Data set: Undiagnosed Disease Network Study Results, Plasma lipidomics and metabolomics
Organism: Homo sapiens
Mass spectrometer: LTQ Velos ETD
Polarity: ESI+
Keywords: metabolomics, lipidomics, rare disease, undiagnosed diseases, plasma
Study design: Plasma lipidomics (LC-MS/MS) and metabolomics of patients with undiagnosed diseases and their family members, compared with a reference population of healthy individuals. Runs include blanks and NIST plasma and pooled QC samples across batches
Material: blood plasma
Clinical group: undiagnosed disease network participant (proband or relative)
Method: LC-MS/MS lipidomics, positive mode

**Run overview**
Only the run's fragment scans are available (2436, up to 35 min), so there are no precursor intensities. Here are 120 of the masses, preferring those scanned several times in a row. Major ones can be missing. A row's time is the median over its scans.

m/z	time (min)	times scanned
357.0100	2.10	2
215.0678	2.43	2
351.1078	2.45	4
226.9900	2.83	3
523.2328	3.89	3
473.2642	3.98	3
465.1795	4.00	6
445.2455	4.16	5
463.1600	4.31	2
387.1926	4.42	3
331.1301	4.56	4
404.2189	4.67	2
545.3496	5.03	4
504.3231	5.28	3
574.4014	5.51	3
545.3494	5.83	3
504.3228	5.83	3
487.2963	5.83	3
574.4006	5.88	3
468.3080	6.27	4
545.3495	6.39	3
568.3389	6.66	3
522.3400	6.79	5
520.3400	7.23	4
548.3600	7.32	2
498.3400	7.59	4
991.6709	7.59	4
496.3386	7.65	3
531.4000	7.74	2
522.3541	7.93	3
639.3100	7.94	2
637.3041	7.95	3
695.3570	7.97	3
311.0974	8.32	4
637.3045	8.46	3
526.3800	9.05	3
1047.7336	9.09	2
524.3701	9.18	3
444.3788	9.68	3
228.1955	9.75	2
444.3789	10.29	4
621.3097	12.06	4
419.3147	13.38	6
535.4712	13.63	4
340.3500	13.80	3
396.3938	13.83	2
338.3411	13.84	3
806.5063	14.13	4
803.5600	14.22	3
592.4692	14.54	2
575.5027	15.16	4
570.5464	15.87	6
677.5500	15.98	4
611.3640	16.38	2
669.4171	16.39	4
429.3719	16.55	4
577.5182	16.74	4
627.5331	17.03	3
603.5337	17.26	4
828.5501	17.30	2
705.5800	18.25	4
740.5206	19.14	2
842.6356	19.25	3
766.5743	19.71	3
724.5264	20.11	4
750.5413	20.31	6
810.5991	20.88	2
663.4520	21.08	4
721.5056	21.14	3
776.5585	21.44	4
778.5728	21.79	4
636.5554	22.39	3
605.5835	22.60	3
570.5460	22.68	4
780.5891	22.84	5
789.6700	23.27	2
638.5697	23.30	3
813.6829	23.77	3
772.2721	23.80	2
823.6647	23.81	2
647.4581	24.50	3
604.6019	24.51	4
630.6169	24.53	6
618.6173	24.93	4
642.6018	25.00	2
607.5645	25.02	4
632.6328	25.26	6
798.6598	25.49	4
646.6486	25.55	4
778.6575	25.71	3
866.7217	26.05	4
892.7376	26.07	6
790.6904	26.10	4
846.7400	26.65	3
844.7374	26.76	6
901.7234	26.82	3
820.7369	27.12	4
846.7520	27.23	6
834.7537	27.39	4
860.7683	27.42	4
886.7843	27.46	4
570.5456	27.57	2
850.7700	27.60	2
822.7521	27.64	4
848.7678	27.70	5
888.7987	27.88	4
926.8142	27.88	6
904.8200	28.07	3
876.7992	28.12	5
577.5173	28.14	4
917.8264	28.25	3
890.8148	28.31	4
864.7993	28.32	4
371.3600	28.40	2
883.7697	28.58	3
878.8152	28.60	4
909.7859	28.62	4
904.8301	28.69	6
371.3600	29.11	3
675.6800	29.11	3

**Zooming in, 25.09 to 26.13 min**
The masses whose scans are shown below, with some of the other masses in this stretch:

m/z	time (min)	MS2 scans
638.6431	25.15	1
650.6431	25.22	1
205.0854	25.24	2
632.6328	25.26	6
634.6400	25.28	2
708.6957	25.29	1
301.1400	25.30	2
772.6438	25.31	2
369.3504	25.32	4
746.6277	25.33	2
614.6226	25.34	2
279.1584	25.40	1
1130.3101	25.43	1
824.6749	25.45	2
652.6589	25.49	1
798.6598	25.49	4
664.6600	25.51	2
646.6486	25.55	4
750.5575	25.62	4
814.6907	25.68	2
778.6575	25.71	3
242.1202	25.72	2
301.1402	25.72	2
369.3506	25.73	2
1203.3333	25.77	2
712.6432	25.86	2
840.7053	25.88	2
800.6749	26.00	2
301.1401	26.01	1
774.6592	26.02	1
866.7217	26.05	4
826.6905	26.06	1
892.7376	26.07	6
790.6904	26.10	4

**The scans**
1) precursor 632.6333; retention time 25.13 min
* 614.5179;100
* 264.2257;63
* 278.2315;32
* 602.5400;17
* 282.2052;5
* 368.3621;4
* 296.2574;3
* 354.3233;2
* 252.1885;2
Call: Composition C42H82NO2+; not identified further. This scan alone may not settle the call. Some main peaks are unassigned, so the spectrum may be mixed.

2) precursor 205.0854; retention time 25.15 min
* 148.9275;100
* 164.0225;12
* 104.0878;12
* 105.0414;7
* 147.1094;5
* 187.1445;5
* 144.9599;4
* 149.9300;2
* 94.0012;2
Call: Ion formula probably C12H13O3+. This scan alone may not settle the call. Some main peaks are unassigned, so the spectrum may be mixed.

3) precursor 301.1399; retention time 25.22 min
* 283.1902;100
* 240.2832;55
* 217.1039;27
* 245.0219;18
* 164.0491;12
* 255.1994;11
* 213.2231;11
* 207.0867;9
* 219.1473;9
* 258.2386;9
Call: Composition C16H22NaO4+; not identified further. Another ion of the same compound would help confirm this.

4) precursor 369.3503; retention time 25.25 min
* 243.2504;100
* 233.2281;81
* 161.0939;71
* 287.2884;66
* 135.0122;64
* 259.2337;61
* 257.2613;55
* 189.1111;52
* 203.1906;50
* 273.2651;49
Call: Ion formula probably C27H45+. This scan alone may not settle the call. Some main peaks are unassigned, so the spectrum may be mixed.

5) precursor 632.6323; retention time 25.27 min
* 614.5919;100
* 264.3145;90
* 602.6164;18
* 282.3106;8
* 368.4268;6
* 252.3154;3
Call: Composition C42H82NO2+; not identified further. This scan alone may not settle the call. Some main peaks are unassigned, so the spectrum may be mixed.

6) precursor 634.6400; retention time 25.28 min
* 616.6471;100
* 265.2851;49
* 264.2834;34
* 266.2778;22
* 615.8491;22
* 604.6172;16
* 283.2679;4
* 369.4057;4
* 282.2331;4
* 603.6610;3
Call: Ion formula probably C42H82NO2+. The selected precursor is its M+2 isotope peak.

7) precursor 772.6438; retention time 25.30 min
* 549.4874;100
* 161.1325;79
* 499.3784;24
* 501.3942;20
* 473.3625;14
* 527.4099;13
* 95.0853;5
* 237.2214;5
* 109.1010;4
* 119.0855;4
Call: Ion formula probably C48H86NO6+.
Fragment ions:
- 549.4874: C35H65O4+
- 527.4099: C34H55O4+
- 501.3942: C32H53O4+
- 499.3784: C32H51O4+
- 473.3625: C30H49O4+
- 237.2214: C16H29O+
- 161.1325: C12H17+
- 109.1010: C8H13+
- 95.0853: C7H11+

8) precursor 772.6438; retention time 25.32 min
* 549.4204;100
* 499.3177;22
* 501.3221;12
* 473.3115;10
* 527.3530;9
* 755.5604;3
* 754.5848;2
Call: Composition C48H86NO6+; not identified further. This scan alone may not settle the call.

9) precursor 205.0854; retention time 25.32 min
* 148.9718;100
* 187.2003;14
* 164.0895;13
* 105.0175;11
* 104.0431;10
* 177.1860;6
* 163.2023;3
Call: Ion formula probably C12H13O3+. This scan alone may not settle the call. Some main peaks are unassigned, so the spectrum may be mixed.

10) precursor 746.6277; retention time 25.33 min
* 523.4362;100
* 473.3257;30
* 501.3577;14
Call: Ion C46H84NO6+, likely [M+NH4]+ of C46H80O6; structure open. Class: Glycerolipids. This scan alone may not settle the call.
Fragment ions:
- 523.4362: C32H59O5+
Chance of each structure for C46H80O6 [M+NH4]+:
- CCCCCCCCCCCCCCCC(=O)OCC(COC(=O)CCCCCCCCCCCCC)OC(=O)C(C)c1ccc(CC(C)C)cc1 (in silico) 12%
- CCCCCCCCCCCCCCCC(=O)OCC(COC(=O)C(C)c1ccc(CC(C)C)cc1)OC(=O)CCCCCCCCCCCCC (in silico) 3%
- other 85%

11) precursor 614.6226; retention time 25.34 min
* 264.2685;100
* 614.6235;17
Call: Probably Cer 42:1;O2, C42H83NO3, as [M+H-2H2O]+.
Fragment ions:
- 614.6235: C42H80NO+ (precursor)
- 264.2685: C18H34N+

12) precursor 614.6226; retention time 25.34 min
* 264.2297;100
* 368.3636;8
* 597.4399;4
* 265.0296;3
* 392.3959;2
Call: Composition C42H80NO+; not identified further. This scan alone may not settle the call.

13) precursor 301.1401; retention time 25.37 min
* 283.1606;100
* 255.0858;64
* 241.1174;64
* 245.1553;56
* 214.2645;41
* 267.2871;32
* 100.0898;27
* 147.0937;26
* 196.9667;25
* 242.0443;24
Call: Composition C16H22NaO4+; not identified further. Another ion of the same compound would help confirm this.

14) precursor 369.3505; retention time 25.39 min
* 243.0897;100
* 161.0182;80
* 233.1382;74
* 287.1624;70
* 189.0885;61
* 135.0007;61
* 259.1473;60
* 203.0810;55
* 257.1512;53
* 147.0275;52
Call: Composition C27H45+; not identified further. This scan alone may not settle the call. Some main peaks are unassigned, so the spectrum may be mixed.

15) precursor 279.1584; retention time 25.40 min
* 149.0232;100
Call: Ion C16H23O4+, likely [M+H]+ of C16H22O4; structure open. Class: Benzene and substituted derivatives. This scan alone may not settle the call.
Fragment ions:
- 149.0232: C8H5O3+
Chance of each structure for C16H22O4 [M+H]+:
- Dibutyl phthalate, CCCCOC(=O)c1ccccc1C(=O)OCCCC 25%
- Diisobutyl phthalate, CC(C)COC(=O)c1ccccc1C(=O)OCC(C)C 7%
- Octyl hydrogen phthalate, CCCCCCCCOC(=O)c1ccccc1C(=O)O 6%
- other 62%

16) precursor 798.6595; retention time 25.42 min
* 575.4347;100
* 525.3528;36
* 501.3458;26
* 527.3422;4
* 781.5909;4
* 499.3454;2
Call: Composition C50H88NO6+; not identified further. This scan alone may not settle the call.

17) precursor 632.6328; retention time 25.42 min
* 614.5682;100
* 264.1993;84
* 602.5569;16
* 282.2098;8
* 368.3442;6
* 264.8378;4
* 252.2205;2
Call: Comes out with scan 11, and together they fit one molecule, C42H83NO3, as [M+H-2H2O]+ there and [M+H-H2O]+ here. The ion is then C42H82NO2+.

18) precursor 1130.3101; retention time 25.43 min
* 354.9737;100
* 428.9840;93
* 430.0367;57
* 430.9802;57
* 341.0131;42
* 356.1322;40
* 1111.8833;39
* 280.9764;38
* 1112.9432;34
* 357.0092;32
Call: Likely siloxane background ion. This scan alone may not settle the call.

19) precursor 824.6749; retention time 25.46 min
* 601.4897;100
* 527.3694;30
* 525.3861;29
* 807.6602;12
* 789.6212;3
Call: Composition C52H90NO6+; not identified further. This scan alone may not settle the call. Some main peaks are unassigned, so the spectrum may be mixed.

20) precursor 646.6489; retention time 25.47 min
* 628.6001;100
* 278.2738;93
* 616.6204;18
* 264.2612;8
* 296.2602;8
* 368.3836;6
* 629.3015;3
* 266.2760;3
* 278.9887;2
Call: Composition C43H84NO2+; not identified further. This scan alone may not settle the call. Some main peaks are unassigned, so the spectrum may be mixed.

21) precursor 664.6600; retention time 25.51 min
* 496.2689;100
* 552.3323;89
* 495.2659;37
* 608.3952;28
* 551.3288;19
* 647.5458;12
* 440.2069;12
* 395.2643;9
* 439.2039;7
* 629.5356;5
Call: Ion formula probably C43H86NO3+. Some main peaks are unassigned, so the spectrum may be mixed.

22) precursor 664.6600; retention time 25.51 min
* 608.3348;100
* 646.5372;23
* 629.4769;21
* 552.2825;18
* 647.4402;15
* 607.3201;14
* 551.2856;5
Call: Ion formula probably C43H86NO3+. This scan alone may not settle the call. Some main peaks are unassigned, so the spectrum may be mixed.

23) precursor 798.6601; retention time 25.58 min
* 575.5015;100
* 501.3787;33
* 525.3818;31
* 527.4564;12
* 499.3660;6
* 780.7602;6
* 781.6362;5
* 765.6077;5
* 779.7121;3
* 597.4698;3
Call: Composition C50H88NO6+; not identified further. Class: Glycerolipids. This scan alone may not settle the call.
Fragment ions:
- 781.6362: C50H85O6+ (loss of NH3)
- 575.5015: C37H67O4+
- 525.3818: C33H51NO4+•
- 501.3787: C31H51NO4+•

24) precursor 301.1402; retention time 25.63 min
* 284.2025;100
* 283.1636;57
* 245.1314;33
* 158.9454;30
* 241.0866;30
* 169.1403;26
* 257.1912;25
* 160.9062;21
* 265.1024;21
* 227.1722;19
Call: Ion formula probably C16H22NaO4+. This scan alone may not settle the call.

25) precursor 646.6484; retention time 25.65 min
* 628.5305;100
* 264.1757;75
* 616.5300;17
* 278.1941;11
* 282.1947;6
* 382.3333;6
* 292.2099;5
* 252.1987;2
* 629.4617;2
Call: Composition C43H84NO2+; not identified further. This scan alone may not settle the call. Some main peaks are unassigned, so the spectrum may be mixed.

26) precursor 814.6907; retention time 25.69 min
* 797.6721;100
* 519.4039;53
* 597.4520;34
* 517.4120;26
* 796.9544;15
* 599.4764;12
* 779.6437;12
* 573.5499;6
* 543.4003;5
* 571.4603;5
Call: Ion formula probably C51H92NO6+. This scan alone may not settle the call.

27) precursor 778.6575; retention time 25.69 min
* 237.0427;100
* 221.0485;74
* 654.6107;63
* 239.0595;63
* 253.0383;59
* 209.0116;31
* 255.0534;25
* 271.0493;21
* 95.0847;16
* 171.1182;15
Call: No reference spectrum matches. No confident formula. By mass alone: 95.0847 C7H11+.

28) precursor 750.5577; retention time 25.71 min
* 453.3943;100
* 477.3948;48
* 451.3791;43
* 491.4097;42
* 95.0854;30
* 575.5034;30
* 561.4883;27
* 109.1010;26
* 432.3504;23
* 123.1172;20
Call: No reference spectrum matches. No confident formula. By mass alone: 123.1172 C9H15+, 109.1010 C8H13+, 95.0854 C7H11+.

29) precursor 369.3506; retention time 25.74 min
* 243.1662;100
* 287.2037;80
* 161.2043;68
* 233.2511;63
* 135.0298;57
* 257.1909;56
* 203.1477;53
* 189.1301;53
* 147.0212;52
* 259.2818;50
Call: Composition C27H45+; not identified further. This scan alone may not settle the call. Some main peaks are unassigned, so the spectrum may be mixed.

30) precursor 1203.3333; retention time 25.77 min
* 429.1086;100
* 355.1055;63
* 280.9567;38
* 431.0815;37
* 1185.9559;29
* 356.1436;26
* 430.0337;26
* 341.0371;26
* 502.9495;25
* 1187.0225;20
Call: Likely siloxane background ion. This scan alone may not settle the call.

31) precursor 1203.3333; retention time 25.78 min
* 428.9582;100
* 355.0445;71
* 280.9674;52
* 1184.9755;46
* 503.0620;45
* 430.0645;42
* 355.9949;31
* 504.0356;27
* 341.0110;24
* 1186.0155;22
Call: Likely siloxane background ion. This scan alone may not settle the call.

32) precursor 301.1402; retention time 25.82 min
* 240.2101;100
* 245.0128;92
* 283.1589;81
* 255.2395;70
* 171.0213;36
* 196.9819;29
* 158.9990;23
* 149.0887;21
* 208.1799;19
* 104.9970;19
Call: Ion formula probably C16H22NaO4+. This scan alone may not settle the call.

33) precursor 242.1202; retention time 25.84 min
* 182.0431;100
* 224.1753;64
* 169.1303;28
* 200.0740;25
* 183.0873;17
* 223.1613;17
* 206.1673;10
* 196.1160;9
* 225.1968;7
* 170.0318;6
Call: Ion formula probably C12H20NO2S+. Some main peaks are unassigned, so the spectrum may be mixed.

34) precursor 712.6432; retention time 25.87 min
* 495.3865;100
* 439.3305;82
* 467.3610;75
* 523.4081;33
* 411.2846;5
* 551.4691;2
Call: Ion formula probably C43H86NO6+. Some main peaks are unassigned, so the spectrum may be mixed.

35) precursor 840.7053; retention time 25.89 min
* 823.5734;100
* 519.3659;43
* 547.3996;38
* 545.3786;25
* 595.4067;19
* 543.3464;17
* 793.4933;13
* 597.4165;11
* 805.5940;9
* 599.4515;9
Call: Ion formula probably C53H94NO6+. Some main peaks are unassigned, so the spectrum may be mixed.

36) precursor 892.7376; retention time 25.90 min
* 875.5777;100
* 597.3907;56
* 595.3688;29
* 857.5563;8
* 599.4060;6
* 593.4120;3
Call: Ion formula probably C57H98NO6+. Some main peaks are unassigned, so the spectrum may be mixed.

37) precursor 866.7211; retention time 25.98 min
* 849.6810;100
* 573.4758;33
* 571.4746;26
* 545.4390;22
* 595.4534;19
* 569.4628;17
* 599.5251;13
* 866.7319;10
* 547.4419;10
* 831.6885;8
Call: Ion formula probably C55H96NO6+. This scan alone may not settle the call.

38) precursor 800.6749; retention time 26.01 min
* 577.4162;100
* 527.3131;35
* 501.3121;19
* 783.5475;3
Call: Composition C50H90NO6+; not identified further. This scan alone may not settle the call. Some main peaks are unassigned, so the spectrum may be mixed.

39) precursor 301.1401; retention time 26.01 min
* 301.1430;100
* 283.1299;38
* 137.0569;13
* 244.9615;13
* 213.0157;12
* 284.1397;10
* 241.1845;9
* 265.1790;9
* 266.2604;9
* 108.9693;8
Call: Ion formula probably C16H22NaO4+.

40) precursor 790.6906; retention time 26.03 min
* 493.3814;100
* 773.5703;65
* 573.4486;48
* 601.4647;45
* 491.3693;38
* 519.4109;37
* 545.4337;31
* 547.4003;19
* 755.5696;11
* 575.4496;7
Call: Composition C49H92NO6+; not identified further. This scan alone may not settle the call. Some main peaks are unassigned, so the spectrum may be mixed.

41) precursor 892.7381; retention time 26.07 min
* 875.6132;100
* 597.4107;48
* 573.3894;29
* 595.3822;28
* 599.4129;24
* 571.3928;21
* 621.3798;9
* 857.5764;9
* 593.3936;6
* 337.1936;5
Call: Ion formula probably C57H98NO6+. This scan alone may not settle the call. Some main peaks are unassigned, so the spectrum may be mixed.

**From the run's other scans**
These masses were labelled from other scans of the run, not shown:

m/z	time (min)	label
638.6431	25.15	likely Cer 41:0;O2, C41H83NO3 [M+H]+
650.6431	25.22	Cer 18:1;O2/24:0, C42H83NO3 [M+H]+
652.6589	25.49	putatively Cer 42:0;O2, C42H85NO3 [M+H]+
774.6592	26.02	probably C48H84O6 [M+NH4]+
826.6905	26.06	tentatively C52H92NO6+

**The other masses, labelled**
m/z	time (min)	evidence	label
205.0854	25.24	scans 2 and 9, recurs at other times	tentatively C12H13O3+ (the spectrum may be mixed) (perhaps background, or a peak's tail)
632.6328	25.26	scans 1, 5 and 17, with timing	probably [M+H-H2O]+ of the molecule that gives 650.6431 (Cer 18:1;O2/24:0)
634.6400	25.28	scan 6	perhaps an isotope peak of C42H82NO2+
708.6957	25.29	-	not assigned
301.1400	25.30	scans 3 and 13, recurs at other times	probably C16H22NaO4+ (perhaps background, or a peak's tail)
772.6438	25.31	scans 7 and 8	tentatively C48H86NO6+
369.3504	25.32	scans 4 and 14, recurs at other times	tentatively C27H45+ (the spectrum may be mixed) (perhaps background, or a peak's tail)
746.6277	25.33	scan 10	probably C46H80O6 [M+NH4]+
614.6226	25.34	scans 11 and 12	likely Cer 42:1;O2, C42H83NO3 [M+H-2H2O]+
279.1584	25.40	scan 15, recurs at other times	probably C16H22O4 [M+H]+ (perhaps background, or a peak's tail)
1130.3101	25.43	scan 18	probably a siloxane background ion
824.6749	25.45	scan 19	probably C52H90NO6+ (the spectrum may be mixed)
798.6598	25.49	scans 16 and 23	probably C50H88NO6+
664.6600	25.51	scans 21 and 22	tentatively C43H86NO3+ (the spectrum may be mixed)
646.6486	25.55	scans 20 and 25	probably C43H84NO2+ (the spectrum may be mixed)
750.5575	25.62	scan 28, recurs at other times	not assigned (perhaps background, or a peak's tail)
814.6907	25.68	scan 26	tentatively C51H92NO6+
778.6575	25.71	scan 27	not assigned
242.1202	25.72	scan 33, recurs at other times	tentatively C12H20NO2S+ (the spectrum may be mixed) (perhaps background, or a peak's tail)
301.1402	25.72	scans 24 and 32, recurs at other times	tentatively C16H22NaO4+ (perhaps background, or a peak's tail)
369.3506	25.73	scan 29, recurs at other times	probably C27H45+ (the spectrum may be mixed) (perhaps background, or a peak's tail)
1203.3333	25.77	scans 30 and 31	probably a siloxane background ion
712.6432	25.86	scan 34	tentatively C43H86NO6+ (the spectrum may be mixed)
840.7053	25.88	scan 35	tentatively C53H94NO6+ (the spectrum may be mixed)
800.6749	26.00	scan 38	probably C50H90NO6+ (the spectrum may be mixed)
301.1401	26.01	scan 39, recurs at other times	tentatively C16H22NaO4+ (perhaps background, or a peak's tail)
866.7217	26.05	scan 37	tentatively C55H96NO6+
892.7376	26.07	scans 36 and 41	tentatively C57H98NO6+ (the spectrum may be mixed)
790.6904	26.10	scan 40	probably C49H92NO6+ (the spectrum may be mixed)

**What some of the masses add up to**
- At 25.22 min, 2 masses probably come from one molecule, Cer 18:1;O2/24:0 (C42H83NO3): 650.6431 [M+H]+ and 632.6328 [M+H-H2O]+.